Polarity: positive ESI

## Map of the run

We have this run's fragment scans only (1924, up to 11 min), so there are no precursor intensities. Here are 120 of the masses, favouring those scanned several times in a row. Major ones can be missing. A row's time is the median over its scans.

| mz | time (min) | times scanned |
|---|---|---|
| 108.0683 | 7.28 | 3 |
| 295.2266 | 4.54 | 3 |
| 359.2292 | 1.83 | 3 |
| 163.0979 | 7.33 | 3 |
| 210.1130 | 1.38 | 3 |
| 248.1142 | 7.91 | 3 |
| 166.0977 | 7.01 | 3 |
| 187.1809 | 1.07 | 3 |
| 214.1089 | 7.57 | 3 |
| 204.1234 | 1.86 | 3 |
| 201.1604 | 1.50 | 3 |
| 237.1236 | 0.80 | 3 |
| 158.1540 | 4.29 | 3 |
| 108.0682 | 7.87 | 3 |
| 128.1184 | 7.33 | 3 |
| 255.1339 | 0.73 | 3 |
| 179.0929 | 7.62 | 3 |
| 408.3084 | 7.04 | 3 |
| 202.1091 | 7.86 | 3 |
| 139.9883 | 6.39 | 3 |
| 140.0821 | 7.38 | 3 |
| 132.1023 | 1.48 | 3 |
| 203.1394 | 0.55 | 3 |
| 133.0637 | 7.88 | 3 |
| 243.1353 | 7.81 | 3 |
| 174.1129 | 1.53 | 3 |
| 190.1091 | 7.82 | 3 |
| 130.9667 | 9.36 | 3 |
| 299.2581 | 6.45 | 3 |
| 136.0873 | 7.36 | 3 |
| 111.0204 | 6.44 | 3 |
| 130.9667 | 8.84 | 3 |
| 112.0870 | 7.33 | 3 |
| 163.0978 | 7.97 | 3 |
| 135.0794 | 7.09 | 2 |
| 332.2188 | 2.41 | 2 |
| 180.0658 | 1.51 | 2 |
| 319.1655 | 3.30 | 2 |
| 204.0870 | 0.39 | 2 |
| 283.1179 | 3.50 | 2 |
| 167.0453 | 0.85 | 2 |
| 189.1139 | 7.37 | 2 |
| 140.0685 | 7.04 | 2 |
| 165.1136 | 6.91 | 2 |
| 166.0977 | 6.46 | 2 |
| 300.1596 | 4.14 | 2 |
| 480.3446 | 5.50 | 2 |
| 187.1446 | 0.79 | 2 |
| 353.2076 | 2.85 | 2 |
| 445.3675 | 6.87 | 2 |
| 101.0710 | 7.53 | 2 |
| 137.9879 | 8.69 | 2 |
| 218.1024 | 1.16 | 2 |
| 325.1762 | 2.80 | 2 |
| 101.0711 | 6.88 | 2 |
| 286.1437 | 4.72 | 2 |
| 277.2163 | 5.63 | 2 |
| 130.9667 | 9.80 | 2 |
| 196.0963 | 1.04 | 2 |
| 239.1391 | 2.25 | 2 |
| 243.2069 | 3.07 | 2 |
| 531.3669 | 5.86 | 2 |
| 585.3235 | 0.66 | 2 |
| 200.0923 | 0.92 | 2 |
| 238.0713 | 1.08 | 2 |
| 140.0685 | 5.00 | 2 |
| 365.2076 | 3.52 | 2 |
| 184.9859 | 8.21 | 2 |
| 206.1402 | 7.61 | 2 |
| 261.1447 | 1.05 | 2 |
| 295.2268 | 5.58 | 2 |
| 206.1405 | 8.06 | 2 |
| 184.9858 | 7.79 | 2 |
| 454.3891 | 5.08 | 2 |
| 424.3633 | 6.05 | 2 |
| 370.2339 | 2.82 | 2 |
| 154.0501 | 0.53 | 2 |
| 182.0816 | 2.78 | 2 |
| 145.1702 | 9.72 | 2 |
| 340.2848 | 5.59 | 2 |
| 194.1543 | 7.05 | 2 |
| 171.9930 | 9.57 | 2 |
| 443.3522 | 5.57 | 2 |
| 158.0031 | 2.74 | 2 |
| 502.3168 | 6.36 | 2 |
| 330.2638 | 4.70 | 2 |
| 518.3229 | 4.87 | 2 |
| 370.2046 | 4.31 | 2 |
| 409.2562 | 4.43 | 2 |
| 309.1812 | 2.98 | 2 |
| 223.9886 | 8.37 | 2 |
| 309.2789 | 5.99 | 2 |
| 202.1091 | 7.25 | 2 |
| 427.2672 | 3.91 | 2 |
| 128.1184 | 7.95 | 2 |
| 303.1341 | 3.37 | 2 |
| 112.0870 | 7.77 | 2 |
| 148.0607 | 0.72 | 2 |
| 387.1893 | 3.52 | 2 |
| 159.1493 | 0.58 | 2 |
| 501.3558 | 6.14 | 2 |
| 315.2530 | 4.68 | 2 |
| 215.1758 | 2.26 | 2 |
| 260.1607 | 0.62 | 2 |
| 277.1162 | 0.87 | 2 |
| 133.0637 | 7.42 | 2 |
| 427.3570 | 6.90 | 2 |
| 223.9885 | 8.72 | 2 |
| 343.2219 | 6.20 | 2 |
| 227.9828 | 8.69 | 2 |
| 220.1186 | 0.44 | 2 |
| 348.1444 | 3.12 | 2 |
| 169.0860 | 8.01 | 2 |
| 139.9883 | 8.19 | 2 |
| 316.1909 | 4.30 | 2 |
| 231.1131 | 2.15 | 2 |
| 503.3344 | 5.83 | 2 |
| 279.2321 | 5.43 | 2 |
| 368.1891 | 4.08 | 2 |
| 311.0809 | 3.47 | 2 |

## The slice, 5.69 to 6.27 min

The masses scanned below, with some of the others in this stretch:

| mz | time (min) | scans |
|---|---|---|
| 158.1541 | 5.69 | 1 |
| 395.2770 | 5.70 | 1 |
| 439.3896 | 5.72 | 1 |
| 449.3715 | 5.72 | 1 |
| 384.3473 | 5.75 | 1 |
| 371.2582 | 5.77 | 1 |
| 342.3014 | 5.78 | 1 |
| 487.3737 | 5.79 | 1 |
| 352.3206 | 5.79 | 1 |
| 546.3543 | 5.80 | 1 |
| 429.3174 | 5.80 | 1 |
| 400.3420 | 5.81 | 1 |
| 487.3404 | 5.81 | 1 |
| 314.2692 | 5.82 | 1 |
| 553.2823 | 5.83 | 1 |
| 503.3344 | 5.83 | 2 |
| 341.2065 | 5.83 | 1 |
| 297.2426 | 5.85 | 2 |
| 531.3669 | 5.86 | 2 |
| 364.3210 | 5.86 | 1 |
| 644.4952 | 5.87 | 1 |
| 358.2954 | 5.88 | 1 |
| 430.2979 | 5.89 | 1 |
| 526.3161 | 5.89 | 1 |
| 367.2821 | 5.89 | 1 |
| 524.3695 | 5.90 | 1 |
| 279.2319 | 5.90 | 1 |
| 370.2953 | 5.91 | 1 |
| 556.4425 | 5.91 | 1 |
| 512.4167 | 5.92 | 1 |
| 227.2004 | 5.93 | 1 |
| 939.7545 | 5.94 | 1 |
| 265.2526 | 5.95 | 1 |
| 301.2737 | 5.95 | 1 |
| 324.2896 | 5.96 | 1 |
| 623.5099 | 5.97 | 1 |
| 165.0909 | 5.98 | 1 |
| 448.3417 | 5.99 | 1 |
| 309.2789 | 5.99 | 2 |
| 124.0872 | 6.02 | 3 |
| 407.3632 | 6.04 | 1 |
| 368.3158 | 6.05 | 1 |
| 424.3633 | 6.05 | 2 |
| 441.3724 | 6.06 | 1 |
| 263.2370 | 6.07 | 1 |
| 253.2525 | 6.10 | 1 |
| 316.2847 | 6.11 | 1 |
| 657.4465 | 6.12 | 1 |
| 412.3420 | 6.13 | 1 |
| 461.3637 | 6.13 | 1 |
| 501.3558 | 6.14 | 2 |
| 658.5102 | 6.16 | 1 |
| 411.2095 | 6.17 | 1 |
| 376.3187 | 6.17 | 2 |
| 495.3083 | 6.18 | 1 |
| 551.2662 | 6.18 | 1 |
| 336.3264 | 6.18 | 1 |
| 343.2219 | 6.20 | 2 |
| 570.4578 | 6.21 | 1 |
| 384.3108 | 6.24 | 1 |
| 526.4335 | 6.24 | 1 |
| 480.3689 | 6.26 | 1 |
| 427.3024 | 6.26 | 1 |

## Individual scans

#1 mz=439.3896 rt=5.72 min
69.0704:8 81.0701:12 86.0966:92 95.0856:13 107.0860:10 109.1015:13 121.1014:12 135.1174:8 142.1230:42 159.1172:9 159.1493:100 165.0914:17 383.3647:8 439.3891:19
C26H51N2O3+; most likely C26H47NO3 as [M+NH4]+. No structure assigned. Confidence 0.72.
Annotated peaks:
439.3891 = C26H51N2O3+ precursor
383.3647 = C23H47N2O2+
165.0914 = C10H13O2+
159.1493 = C8H19N2O+
159.1172 = C12H15+
142.1230 = C8H16NO+
135.1174 = C10H15+
121.1014 = C9H13+
109.1015 = C8H13+
107.0860 = C8H11+
95.0856 = C7H11+
86.0966 = C5H12N+
81.0701 = C6H9+
69.0704 = C5H9+

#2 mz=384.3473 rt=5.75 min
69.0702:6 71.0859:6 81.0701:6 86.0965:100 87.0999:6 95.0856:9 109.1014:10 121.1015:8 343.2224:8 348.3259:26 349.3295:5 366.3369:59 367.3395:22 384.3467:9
C23H46NO3+; most likely C23H45NO3 as [M+H]+. No structure assigned. Confidence 0.94. Class: Fatty Acyls.
Annotated peaks:
384.3467 = C23H46NO3+ precursor
366.3369 = C23H44NO2+
348.3259 = C23H42NO+
121.1015 = C9H13+
109.1014 = C8H13+
95.0856 = C7H11+
86.0965 = C5H12N+
81.0701 = C6H9+
71.0859 = C5H11+
69.0702 = C5H9+

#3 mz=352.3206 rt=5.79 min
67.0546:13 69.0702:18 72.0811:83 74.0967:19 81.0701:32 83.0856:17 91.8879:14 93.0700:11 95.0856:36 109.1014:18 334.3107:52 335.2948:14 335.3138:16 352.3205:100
C22H42NO2+; most likely C22H41NO2 as [M+H]+. No structure assigned. Confidence 0.82.
Annotated peaks:
352.3205 = C22H42NO2+ precursor
335.2948 = C22H39O2+
334.3107 = C22H40NO+
109.1014 = C8H13+
95.0856 = C7H11+
93.0700 = C7H9+
83.0856 = C6H11+
81.0701 = C6H9+
74.0967 = C4H12N+
72.0811 = C4H10N+
69.0702 = C5H9+
67.0546 = C5H7+
Chance of each structure for C22H41NO2 [M+H]+:
CCCCCC=CCC=CCCCCCCCC(=O)NCCCCO (in silico) 6%
CCCCCCCCCCCCCC=CC=CC(=O)NCC(C)(C)O (in silico) 4%
other 90%

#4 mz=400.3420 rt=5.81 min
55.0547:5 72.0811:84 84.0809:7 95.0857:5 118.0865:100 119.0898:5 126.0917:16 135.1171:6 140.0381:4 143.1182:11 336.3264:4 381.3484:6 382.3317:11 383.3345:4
Composition C23H46NO4+; not identified further. Confidence 1.00. Class: Carboxylic acids and derivatives.
Annotated peaks:
382.3317 = C23H44NO3+
336.3264 = C22H42NO+
135.1171 = C10H15+
126.0917 = C7H12NO+
118.0865 = C5H12NO2+
95.0857 = C7H11+
84.0809 = C5H10N+
72.0811 = C4H10N+
55.0547 = C4H7+

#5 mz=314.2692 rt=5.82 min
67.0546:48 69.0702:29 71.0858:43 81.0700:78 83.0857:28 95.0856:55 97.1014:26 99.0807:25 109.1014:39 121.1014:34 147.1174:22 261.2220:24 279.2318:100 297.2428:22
Composition C18H36NO3+; not identified further. Confidence 1.00.
Annotated peaks:
297.2428 = C18H33O3+
279.2318 = C18H31O2+
261.2220 = C18H29O+
147.1174 = C11H15+
121.1014 = C9H13+
109.1014 = C8H13+
99.0807 = C6H11O+
97.1014 = C7H13+
95.0856 = C7H11+
83.0857 = C6H11+
81.0700 = C6H9+
71.0858 = C5H11+
69.0702 = C5H9+
67.0546 = C5H7+

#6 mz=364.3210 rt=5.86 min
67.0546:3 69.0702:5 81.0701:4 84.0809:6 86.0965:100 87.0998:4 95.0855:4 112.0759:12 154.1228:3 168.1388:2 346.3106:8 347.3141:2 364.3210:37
A weak lead: FA 18:2;O amide of piperidine, C23H41NO2, [M+H]+. Confidence 0.58.
Annotated peaks:
364.3210 = C23H42NO2+ precursor
346.3106 = C23H40NO+
112.0759 = C6H10NO+
95.0855 = C7H11+
86.0965 = C5H12N+
84.0809 = C5H10N+
81.0701 = C6H9+
69.0702 = C5H9+

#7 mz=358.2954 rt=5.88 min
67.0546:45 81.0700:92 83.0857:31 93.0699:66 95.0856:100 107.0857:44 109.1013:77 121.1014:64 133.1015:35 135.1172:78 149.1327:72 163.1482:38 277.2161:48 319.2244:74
Composition C20H40NO4+; not identified further. Confidence 0.99.
Annotated peaks:
277.2161 = C18H29O2+
163.1482 = C12H19+
149.1327 = C11H17+
135.1172 = C10H15+
133.1015 = C10H13+
121.1014 = C9H13+
109.1013 = C8H13+
107.0857 = C8H11+
95.0856 = C7H11+
93.0699 = C7H9+
83.0857 = C6H11+
81.0700 = C6H9+
67.0546 = C5H7+

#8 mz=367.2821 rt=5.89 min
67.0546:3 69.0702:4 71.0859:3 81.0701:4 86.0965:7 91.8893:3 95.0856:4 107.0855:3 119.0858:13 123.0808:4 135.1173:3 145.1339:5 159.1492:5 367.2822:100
Small ions: 159.1492 C8H19N2O+, 145.1339 C7H17N2O+, 135.1173 C10H15+, 123.0808 C8H11O+, 119.0858 C9H11+, 107.0855 C8H11+, 95.0856 C7H11+, 86.0965 C5H12N+, 81.0701 C6H9+, 71.0859 C5H11+, 69.0702 C5H9+, 67.0546 C5H7+.

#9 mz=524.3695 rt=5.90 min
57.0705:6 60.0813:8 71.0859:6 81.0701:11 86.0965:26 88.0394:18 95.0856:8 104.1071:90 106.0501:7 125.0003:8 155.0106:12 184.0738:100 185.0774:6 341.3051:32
lysophosphatidylcholine; LPC 18:0; C26H54NO7P; [M+H]+. The spectrum gives chain length, not branching or attachment site.
Annotated peaks:
341.3051 = C21H41O3+
184.0738 = C5H15NO4P+
155.0106 = C3H8O5P+
125.0003 = C2H6O4P+
106.0501 = C3H8NO3+
104.1071 = C5H14NO+
95.0856 = C7H11+
88.0394 = C3H6NO2+
86.0965 = C5H12N+
81.0701 = C6H9+
71.0859 = C5H11+
60.0813 = C3H10N+
57.0705 = C4H9+

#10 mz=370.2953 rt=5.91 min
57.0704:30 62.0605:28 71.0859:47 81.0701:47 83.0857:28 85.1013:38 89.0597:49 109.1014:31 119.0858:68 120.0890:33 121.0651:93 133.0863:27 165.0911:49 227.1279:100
Composition C21H40NO4+; not identified further. Confidence 0.99.
Annotated peaks:
227.1279 = C12H19O4+
165.0911 = C10H13O2+
121.0651 = C8H9O+
119.0858 = C9H11+
109.1014 = C8H13+
85.1013 = C6H13+
83.0857 = C6H11+
81.0701 = C6H9+
71.0859 = C5H11+
57.0704 = C4H9+

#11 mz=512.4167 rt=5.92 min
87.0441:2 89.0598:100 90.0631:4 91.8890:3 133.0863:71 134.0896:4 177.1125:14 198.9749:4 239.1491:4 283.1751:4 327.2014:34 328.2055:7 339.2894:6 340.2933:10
C26H58NO8+; most likely C26H54O8 as [M+NH4]+. No structure assigned. Confidence 0.94. Class: Organooxygen compounds.
Annotated peaks:
327.2014 = C14H31O8+
239.1491 = C10H23O6+
177.1125 = C8H17O4+
133.0863 = C6H13O3+
89.0598 = C4H9O2+

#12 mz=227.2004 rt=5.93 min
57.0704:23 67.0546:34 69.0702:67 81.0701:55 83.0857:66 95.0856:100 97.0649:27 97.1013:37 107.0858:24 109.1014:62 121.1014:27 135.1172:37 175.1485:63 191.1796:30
C14H27O2+; most likely C14H26O2 as [M+H]+. No structure assigned. Confidence 0.97.
Annotated peaks:
191.1796 = C14H23+
175.1485 = C13H19+
121.1014 = C9H13+
109.1014 = C8H13+
107.0858 = C8H11+
97.1013 = C7H13+
97.0649 = C6H9O+
95.0856 = C7H11+
83.0857 = C6H11+
81.0701 = C6H9+
69.0702 = C5H9+
67.0546 = C5H7+
57.0704 = C4H9+

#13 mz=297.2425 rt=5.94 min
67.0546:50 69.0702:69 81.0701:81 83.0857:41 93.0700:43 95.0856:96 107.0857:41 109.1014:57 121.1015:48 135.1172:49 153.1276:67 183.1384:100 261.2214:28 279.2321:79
Composition C18H33O3+; not identified further. Confidence 1.00.
Annotated peaks:
279.2321 = C18H31O2+
261.2214 = C18H29O+
183.1384 = C11H19O2+
153.1276 = C10H17O+
135.1172 = C10H15+
121.1015 = C9H13+
109.1014 = C8H13+
107.0857 = C8H11+
95.0856 = C7H11+
93.0700 = C7H9+
83.0857 = C6H11+
81.0701 = C6H9+
69.0702 = C5H9+
67.0546 = C5H7+

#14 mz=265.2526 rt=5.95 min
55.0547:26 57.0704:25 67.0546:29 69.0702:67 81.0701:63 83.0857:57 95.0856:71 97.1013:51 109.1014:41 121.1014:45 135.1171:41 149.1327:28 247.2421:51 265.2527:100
Composition C18H33O+; not identified further. Confidence 1.00.
Annotated peaks:
265.2527 = C18H33O+ precursor
247.2421 = C18H31+
149.1327 = C11H17+
135.1171 = C10H15+
121.1014 = C9H13+
109.1014 = C8H13+
97.1013 = C7H13+
95.0856 = C7H11+
83.0857 = C6H11+
81.0701 = C6H9+
69.0702 = C5H9+
67.0546 = C5H7+
57.0704 = C4H9+
55.0547 = C4H7+

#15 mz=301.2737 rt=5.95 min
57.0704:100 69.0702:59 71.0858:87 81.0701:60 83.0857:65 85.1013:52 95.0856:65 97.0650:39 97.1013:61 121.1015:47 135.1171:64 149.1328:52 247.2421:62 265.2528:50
Level 3: related to the [M+H]+ ion of 16-hydroxypalmitic acid, O=C(O)CCCCCCCCCCCCCCCO, with +C2H4 (+28.0313 Da). So [M+H]+ of C18H36O3. Probably C2H4 more (chain two carbons longer, or two methyls); the site is not known.
Annotated peaks:
265.2528 = C18H33O+
247.2421 = C18H31+
149.1328 = C11H17+
135.1171 = C10H15+
121.1015 = C9H13+
97.1013 = C7H13+
97.0650 = C6H9O+
95.0856 = C7H11+
85.1013 = C6H13+
83.0857 = C6H11+
81.0701 = C6H9+
71.0858 = C5H11+
69.0702 = C5H9+
57.0704 = C4H9+

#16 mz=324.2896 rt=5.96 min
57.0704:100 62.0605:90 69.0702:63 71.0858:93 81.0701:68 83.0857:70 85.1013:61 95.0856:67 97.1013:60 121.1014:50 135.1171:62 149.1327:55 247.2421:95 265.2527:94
Level 3: NAE 18:2 | C20H37NO2 | [M+H]+.
Annotated peaks:
265.2527 = C18H33O+
247.2421 = C18H31+
149.1327 = C11H17+
135.1171 = C10H15+
121.1014 = C9H13+
97.1013 = C7H13+
95.0856 = C7H11+
85.1013 = C6H13+
83.0857 = C6H11+
81.0701 = C6H9+
71.0858 = C5H11+
69.0702 = C5H9+
62.0605 = C2H8NO+
57.0704 = C4H9+

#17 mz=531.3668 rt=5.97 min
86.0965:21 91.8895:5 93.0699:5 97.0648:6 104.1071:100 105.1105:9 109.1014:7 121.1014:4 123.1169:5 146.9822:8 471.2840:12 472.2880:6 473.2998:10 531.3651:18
Small ions: 123.1169 C9H15+, 109.1014 C8H13+, 104.1071 C5H14NO+, 97.0648 C6H9O+, 93.0699 C7H9+, 86.0965 C5H12N+.

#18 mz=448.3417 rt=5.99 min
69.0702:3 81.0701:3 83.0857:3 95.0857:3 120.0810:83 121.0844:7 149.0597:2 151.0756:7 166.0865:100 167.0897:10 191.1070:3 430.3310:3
Composition C27H46NO4+; not identified further. Confidence 1.00.
Annotated peaks:
166.0865 = C9H12NO2+
151.0756 = C9H11O2+
120.0810 = C8H10N+

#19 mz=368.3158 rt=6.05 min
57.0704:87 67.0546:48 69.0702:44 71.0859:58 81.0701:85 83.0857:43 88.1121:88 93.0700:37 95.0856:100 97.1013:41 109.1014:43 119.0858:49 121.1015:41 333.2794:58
C22H42NO3+; most likely C22H41NO3 as [M+H]+. No structure assigned. Confidence 0.74.
Annotated peaks:
333.2794 = C22H37O2+
121.1015 = C9H13+
119.0858 = C9H11+
109.1014 = C8H13+
97.1013 = C7H13+
95.0856 = C7H11+
93.0700 = C7H9+
88.1121 = C5H14N+
83.0857 = C6H11+
81.0701 = C6H9+
71.0859 = C5H11+
69.0702 = C5H9+
67.0546 = C5H7+
57.0704 = C4H9+

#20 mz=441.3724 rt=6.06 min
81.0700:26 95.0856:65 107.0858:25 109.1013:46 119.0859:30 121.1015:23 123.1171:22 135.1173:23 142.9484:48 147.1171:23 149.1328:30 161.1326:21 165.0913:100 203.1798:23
Tentatively Soyaspongenol C, CC1(C)C=CC2(C)CCC3(C)C(=CCC4C5(C)CCC(O)C(C)(CO)C5CCC43C)C2C1 (C30H48O2, [M+H]+). Confidence 0.55.
Annotated peaks:
203.1798 = C15H23+
165.0913 = C10H13O2+
161.1326 = C12H17+
149.1328 = C11H17+
147.1171 = C11H15+
135.1173 = C10H15+
123.1171 = C9H15+
121.1015 = C9H13+
119.0859 = C9H11+
109.1013 = C8H13+
107.0858 = C8H11+
95.0856 = C7H11+
81.0700 = C6H9+
Chance of each structure for C30H48O2 [M+H]+:
Soyaspongenol C, CC1(C)C=CC2(C)CCC3(C)C(=CCC4C5(C)CCC(O)C(C)(CO)C5CCC43C)C2C1 55%
Canophyllal, CC1C(=O)CCC2C1(C)CCC1C2(C)CCC2(C)C3CC(C)(C)CCC3(C=O)CCC12C 11%
22-Hydoxy-2-hopen-1-one, CC(C)(O)C1CCC2(C)C1CCC1(C)C2CCC2C3(C)C(=O)C=CC(C)(C)C3CCC21C 6%
CC1C(=O)CCC2C1(C)CCC1(C)C3CCC4(C=O)CCC(C)(C)CC4C3(C)CCC21C 5%
other 23%

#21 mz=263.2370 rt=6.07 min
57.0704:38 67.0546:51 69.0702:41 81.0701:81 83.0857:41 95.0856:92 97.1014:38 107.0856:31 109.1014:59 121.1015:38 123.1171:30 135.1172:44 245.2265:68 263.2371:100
Composition C18H31O+; not identified further. Confidence 1.00. Class: Fatty Acyls.
Annotated peaks:
263.2371 = C18H31O+ precursor
245.2265 = C18H29+
135.1172 = C10H15+
123.1171 = C9H15+
121.1015 = C9H13+
109.1014 = C8H13+
107.0856 = C8H11+
97.1014 = C7H13+
95.0856 = C7H11+
83.0857 = C6H11+
81.0701 = C6H9+
69.0702 = C5H9+
67.0546 = C5H7+
57.0704 = C4H9+

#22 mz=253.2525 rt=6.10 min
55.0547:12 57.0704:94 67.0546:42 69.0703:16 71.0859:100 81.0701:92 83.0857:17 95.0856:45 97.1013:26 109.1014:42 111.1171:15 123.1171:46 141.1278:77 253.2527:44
Composition C17H33O+; not identified further. Confidence 1.00. Class: Fatty Acyls.
Annotated peaks:
253.2527 = C17H33O+ precursor
141.1278 = C9H17O+
123.1171 = C9H15+
111.1171 = C8H15+
109.1014 = C8H13+
97.1013 = C7H13+
95.0856 = C7H11+
83.0857 = C6H11+
81.0701 = C6H9+
71.0859 = C5H11+
69.0703 = C5H9+
67.0546 = C5H7+
57.0704 = C4H9+
55.0547 = C4H7+

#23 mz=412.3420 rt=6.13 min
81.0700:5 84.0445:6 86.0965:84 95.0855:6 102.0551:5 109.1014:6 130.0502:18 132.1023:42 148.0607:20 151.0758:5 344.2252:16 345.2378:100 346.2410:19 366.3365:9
Composition C24H46NO4+; not identified further. Confidence 1.00. Class: Carboxylic acids and derivatives.
Annotated peaks:
366.3365 = C23H44NO2+
151.0758 = C9H11O2+
148.0607 = C5H10NO4+
132.1023 = C6H14NO2+
130.0502 = C5H8NO3+
109.1014 = C8H13+
102.0551 = C4H8NO2+
95.0855 = C7H11+
86.0965 = C5H12N+
84.0445 = C4H6NO+
81.0700 = C6H9+

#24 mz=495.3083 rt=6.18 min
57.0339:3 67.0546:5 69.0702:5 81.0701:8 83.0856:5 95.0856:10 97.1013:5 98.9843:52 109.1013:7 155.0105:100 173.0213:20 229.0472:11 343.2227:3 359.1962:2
C24H48O8P+; most likely C24H47O8P as [M+H]+. No structure assigned. Confidence 0.99. Class: Glycerophospholipids.
Annotated peaks:
229.0472 = C6H14O7P+
173.0213 = C3H10O6P+
155.0105 = C3H8O5P+
109.1013 = C8H13+
98.9843 = H4O4P+
97.1013 = C7H13+
95.0856 = C7H11+
83.0856 = C6H11+
81.0701 = C6H9+
69.0702 = C5H9+
67.0546 = C5H7+

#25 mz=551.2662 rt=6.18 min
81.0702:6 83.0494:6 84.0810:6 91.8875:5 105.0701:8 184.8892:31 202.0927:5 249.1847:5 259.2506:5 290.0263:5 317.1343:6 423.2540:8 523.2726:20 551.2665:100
Neutral losses: CO to 523.2726. Small ions: 105.0701 C8H9+, 84.0810 C5H10N+, 83.0494 C5H7O+, 81.0702 C6H9+.

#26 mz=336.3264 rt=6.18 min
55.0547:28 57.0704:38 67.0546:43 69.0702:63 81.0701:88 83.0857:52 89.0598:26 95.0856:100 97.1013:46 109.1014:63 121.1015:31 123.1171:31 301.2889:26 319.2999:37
A weak lead: FA 22:2 amide, C22H41NO, [M+H]+. Confidence 0.61.
Annotated peaks:
319.2999 = C22H39O+
301.2889 = C22H37+
123.1171 = C9H15+
121.1015 = C9H13+
109.1014 = C8H13+
97.1013 = C7H13+
95.0856 = C7H11+
83.0857 = C6H11+
81.0701 = C6H9+
69.0702 = C5H9+
67.0546 = C5H7+
57.0704 = C4H9+
55.0547 = C4H7+

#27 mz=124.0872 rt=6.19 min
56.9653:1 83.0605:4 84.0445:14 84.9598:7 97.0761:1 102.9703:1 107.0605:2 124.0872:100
Ion formula probably C6H10N3+.

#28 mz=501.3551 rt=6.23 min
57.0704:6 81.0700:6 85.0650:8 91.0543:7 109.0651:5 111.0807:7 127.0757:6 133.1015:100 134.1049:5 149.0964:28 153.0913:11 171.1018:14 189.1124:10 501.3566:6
Ion formula probably C29H50NaO5+. This ion alone may not settle the call. Confidence 0.51.
Annotated peaks:
501.3566 = C29H50NaO5+ precursor
189.1124 = C9H17O4+
171.1018 = C9H15O3+
153.0913 = C9H13O2+
149.0964 = C10H13O+
133.1015 = C10H13+
127.0757 = C7H11O2+
111.0807 = C7H11O+
109.0651 = C7H9O+
91.0543 = C7H7+
85.0650 = C5H9O+
81.0700 = C6H9+
57.0704 = C4H9+

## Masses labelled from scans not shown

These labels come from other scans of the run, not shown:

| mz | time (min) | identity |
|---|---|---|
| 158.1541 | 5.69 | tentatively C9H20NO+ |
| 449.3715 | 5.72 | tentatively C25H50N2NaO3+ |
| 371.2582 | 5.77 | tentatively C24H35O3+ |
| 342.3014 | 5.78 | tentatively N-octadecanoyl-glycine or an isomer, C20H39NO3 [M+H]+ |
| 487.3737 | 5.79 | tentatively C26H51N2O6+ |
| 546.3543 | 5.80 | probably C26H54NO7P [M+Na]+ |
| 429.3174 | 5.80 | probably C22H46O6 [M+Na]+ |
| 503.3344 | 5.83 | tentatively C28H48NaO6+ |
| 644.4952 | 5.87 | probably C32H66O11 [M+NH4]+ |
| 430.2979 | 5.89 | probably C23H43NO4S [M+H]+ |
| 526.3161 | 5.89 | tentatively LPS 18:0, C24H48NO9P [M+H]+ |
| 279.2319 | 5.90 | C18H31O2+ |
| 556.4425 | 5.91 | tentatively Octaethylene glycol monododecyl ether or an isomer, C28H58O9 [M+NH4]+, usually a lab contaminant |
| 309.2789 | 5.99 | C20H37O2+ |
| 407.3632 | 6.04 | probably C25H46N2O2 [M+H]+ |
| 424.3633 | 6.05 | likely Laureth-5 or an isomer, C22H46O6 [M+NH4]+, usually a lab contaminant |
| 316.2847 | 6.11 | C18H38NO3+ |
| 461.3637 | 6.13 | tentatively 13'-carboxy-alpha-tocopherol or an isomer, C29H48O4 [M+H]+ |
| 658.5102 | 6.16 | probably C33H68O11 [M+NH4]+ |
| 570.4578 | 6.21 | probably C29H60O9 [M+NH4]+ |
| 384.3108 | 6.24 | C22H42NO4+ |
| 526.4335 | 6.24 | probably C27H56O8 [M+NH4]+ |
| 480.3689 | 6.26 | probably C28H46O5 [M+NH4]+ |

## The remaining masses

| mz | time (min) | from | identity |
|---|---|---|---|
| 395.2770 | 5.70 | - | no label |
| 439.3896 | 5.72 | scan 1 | probably C26H47NO3 [M+NH4]+ |
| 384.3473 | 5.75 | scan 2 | probably C23H45NO3 [M+H]+ |
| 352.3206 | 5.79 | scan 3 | probably C22H41NO2 [M+H]+ |
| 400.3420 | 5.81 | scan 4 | C23H46NO4+ |
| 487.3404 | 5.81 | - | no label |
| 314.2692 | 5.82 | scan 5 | C18H36NO3+ |
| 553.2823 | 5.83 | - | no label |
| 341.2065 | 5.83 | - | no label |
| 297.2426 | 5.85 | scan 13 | C18H33O3+ |
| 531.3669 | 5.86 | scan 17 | no label |
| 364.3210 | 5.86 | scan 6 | tentatively FA 18:2;O amide of piperidine, C23H41NO2 [M+H]+ |
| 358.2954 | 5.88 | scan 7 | C20H40NO4+ |
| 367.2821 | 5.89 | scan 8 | no label |
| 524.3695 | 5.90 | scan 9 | LPC 18:0, C26H54NO7P [M+H]+ |
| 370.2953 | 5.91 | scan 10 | C21H40NO4+ |
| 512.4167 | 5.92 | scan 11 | probably C26H54O8 [M+NH4]+ |
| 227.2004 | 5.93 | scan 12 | probably C14H26O2 [M+H]+ |
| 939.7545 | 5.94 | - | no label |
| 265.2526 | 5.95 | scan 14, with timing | probably [M+H-2H2O]+ of the molecule that gives 301.2737 (C18H36O3) |
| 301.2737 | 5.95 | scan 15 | probably C18H36O3 [M+H]+ |
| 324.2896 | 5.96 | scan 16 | NAE 18:2, C20H37NO2 [M+H]+ |
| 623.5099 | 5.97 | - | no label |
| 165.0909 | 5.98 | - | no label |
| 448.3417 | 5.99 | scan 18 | C27H46NO4+ |
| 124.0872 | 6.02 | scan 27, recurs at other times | tentatively C6H10N3+ (perhaps background, or a peak's tail) |
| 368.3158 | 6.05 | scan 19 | probably C22H41NO3 [M+H]+ |
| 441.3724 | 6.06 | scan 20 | tentatively Soyaspongenol C, C30H48O2 [M+H]+ |
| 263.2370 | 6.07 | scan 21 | C18H31O+ |
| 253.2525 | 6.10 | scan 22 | C17H33O+ |
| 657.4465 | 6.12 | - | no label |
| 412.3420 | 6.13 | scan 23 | C24H46NO4+ |
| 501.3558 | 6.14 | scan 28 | tentatively C29H50NaO5+ |
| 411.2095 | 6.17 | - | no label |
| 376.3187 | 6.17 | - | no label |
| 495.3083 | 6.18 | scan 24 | probably C24H47O8P [M+H]+ |
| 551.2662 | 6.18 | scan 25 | no label |
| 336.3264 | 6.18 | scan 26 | tentatively FA 22:2 amide, C22H41NO [M+H]+, usually a lab contaminant |
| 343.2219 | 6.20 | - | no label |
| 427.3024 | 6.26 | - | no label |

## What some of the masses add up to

- At 5.95 min, 2 masses probably come from one molecule, C18H36O3: 301.2737 [M+H]+ and 265.2526 [M+H-2H2O]+.